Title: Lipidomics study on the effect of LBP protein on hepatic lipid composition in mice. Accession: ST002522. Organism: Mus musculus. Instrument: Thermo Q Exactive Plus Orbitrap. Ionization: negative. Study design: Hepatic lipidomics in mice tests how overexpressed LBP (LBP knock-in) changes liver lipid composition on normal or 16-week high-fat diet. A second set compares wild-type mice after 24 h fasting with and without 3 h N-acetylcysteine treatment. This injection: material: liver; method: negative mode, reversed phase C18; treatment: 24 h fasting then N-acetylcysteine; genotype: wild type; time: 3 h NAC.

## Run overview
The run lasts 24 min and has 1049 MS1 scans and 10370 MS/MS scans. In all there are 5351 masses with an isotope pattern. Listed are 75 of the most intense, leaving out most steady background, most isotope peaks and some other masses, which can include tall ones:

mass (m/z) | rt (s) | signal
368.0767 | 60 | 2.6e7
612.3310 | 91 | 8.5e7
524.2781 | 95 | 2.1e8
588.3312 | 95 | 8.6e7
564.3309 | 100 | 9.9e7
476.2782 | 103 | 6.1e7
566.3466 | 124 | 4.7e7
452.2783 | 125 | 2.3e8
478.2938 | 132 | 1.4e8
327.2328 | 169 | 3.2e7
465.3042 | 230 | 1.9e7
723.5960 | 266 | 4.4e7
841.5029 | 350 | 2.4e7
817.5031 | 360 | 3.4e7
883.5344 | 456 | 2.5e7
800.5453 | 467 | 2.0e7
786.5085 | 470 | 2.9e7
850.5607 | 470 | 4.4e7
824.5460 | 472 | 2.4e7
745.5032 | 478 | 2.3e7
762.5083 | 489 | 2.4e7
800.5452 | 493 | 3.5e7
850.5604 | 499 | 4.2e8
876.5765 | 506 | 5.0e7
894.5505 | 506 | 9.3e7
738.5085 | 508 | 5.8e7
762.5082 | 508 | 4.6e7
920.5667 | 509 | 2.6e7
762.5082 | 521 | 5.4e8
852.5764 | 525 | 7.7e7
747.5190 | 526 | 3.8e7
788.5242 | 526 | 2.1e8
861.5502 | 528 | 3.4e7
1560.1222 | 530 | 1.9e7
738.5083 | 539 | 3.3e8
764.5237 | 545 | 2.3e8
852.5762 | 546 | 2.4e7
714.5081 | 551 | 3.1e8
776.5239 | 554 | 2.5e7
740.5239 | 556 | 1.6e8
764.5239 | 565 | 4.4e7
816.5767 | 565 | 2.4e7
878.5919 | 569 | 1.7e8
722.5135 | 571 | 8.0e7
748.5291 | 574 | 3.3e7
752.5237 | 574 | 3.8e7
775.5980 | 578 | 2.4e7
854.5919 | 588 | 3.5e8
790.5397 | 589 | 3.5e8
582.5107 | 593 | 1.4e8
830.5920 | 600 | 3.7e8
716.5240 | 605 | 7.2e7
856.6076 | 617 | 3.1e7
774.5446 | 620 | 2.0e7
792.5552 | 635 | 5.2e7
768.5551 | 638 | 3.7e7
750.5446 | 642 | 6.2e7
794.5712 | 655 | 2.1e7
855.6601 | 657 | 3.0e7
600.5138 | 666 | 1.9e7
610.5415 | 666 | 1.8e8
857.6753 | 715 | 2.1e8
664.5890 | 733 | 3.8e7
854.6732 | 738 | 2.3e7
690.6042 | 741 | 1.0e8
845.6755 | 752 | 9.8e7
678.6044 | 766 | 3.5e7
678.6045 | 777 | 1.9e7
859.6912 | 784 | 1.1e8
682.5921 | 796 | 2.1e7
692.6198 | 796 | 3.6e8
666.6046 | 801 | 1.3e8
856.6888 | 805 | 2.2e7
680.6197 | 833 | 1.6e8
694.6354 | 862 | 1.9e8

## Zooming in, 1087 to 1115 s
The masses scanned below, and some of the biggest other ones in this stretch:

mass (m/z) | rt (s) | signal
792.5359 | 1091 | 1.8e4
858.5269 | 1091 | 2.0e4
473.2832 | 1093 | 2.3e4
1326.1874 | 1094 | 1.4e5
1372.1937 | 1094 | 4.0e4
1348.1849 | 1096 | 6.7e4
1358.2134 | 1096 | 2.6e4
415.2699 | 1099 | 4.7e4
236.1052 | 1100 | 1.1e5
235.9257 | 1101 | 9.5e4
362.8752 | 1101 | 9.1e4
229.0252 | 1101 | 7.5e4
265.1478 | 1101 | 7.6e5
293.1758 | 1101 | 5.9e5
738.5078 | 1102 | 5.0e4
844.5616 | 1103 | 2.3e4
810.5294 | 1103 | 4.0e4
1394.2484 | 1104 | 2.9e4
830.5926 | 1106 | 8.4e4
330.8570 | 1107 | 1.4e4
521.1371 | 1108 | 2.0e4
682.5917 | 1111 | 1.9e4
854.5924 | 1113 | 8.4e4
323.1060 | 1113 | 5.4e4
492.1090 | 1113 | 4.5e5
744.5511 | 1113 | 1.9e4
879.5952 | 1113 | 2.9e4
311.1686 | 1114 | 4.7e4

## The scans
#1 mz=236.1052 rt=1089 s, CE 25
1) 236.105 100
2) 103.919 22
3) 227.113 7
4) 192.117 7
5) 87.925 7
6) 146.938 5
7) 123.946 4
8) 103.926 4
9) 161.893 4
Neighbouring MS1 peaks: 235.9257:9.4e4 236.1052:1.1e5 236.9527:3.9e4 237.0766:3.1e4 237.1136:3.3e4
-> Reads as inorganic or metal-containing ion. Confidence 0.80.

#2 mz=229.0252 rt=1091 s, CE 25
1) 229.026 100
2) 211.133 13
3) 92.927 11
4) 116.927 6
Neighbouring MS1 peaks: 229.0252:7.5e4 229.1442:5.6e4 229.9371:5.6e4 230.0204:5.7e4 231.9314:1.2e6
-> Reads as inorganic or metal-containing ion. A better scan would help confirm this. Confidence 0.78. The spectrum may be mixed.

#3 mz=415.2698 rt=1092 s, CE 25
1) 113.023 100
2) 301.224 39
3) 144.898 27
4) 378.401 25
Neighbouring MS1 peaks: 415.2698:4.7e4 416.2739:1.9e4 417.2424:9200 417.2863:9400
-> Tentative composition C22H39O7-. A better scan would help confirm this.

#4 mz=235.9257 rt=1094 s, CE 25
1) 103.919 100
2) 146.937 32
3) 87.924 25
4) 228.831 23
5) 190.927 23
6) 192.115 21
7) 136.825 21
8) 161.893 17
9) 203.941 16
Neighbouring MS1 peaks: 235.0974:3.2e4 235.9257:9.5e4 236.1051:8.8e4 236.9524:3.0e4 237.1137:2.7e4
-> Reads as inorganic or metal-containing ion. Confidence 0.80. The spectrum may be mixed.

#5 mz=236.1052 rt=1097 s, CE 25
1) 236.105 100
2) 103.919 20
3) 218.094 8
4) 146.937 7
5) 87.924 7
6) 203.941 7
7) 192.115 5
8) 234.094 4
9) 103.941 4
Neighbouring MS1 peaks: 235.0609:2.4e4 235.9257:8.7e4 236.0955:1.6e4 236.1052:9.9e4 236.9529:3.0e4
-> Reads as inorganic or metal-containing ion. Confidence 0.80. The spectrum may be mixed.

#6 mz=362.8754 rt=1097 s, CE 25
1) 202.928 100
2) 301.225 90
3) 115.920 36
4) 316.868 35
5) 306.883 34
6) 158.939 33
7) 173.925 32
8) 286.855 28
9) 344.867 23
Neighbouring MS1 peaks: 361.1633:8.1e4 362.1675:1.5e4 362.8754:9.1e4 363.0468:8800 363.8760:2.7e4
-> Reads as inorganic or metal-containing ion. Confidence 0.80.

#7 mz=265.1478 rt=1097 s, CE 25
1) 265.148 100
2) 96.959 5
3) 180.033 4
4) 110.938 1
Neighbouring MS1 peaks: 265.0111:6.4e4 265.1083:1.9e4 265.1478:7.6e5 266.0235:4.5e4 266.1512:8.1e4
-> Tentative composition C12H25O4S-. A better scan would help confirm this.

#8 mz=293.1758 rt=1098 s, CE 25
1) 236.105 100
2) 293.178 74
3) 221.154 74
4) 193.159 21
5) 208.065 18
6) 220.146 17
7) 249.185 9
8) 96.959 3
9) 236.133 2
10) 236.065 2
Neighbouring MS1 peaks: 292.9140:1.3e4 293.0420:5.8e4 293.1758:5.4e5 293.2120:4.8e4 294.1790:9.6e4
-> Candidate ion formulas, none certain: C17H25O4- 0.92. If C17H25O4-: fragment formulas: 249.185 C16H25O2-, 221.154 C14H21O2-, 193.159 C13H21O-.

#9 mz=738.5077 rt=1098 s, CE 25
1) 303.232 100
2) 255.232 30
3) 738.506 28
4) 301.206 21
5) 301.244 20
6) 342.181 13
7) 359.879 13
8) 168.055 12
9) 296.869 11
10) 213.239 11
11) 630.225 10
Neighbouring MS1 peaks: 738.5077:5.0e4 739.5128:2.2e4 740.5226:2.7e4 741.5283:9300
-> Likely formula C41H74NO8P ([M-H]-, ion C41H73NO8P-). Confidence 0.94. Likely class: Glycerophospholipids.
Peaks: m/z 303.232 C20H31O2- | m/z 738.506 C41H73NO8P- precursor

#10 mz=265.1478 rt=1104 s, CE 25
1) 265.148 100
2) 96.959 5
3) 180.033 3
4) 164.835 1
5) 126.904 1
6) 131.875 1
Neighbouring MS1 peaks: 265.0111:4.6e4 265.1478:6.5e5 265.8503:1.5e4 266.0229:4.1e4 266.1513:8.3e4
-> Tentative composition C12H25O4S-.

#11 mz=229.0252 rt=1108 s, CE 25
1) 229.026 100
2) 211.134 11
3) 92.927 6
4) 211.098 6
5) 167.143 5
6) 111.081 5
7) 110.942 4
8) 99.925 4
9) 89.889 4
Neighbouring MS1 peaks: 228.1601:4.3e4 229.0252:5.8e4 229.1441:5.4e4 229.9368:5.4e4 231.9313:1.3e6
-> Reads as inorganic or metal-containing ion. A better scan would help confirm this. Confidence 0.78. The spectrum may be mixed.

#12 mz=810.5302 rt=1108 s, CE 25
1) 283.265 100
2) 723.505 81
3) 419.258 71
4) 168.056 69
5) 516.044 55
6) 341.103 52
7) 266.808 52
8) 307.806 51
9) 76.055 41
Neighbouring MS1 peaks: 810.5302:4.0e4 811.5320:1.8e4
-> Tentative composition C44H77NO10P-. Confidence 0.82. Likely class: Glycerophospholipids.
Peaks: m/z 283.265 C18H35O2- | m/z 341.103 C19H17O6- | m/z 419.258 C28H35O3-

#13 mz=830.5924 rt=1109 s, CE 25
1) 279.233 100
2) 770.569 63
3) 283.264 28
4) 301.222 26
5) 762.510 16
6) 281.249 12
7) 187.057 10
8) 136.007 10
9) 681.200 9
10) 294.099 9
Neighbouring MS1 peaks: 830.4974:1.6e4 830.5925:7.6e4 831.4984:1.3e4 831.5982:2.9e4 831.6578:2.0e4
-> [M+HCOO]- of PC 36:2, C44H84NO8P (rule-based lipid annotation). Only the total of carbons and double bonds is known.
Peaks: m/z 279.233 C18H31O2- | m/z 281.249 C18H33O2- | m/z 283.264 C18H35O2- | m/z 294.099 C14H16NO6- | m/z 770.569 C43H81NO8P-

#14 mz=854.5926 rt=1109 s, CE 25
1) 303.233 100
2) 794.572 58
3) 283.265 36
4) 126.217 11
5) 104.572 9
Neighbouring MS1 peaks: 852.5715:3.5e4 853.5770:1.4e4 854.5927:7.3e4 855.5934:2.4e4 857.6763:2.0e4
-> [M+HCOO]- of PC 38:4, C46H84NO8P. Confidence 0.97.
Peaks: m/z 283.265 C18H35O2- | m/z 303.233 C20H31O2- | m/z 794.572 C45H81NO8P-

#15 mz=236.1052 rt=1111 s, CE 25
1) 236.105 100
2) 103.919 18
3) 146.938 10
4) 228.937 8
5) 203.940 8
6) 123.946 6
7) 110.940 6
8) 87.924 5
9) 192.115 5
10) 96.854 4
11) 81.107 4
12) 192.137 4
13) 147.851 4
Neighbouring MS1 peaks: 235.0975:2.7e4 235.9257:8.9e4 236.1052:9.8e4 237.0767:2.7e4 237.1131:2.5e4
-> Reads as inorganic or metal-containing ion. Confidence 0.80.

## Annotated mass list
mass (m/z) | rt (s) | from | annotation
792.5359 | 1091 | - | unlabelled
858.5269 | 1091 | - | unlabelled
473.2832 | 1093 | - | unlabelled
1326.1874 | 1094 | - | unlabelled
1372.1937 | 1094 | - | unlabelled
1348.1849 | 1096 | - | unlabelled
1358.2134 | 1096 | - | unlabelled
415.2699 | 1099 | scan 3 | tentatively C22H39O7-
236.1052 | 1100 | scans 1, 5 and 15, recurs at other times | probably an inorganic or metal-containing ion (perhaps background, or a peak's tail)
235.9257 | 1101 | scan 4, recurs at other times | probably an inorganic or metal-containing ion (perhaps background, or a peak's tail)
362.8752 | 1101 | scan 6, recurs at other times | probably an inorganic or metal-containing ion (perhaps background, or a peak's tail)
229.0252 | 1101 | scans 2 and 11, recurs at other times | probably an inorganic or metal-containing ion (perhaps background, or a peak's tail)
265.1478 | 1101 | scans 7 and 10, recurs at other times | tentatively C12H25O4S- (perhaps background, or a peak's tail)
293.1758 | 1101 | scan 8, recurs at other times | unlabelled (perhaps background, or a peak's tail)
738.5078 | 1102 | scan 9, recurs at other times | probably C41H74NO8P [M-H]- (perhaps background, or a peak's tail)
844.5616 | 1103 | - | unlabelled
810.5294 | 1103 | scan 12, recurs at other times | tentatively C44H77NO10P- (perhaps background, or a peak's tail)
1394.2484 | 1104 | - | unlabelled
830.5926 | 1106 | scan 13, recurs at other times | PC 36:2, C44H84NO8P [M+HCOO]- (perhaps background, or a peak's tail)
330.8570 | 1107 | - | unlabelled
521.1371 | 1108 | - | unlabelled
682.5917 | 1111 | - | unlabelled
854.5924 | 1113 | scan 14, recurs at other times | PC 38:4, C46H84NO8P [M+HCOO]- (perhaps background, or a peak's tail)
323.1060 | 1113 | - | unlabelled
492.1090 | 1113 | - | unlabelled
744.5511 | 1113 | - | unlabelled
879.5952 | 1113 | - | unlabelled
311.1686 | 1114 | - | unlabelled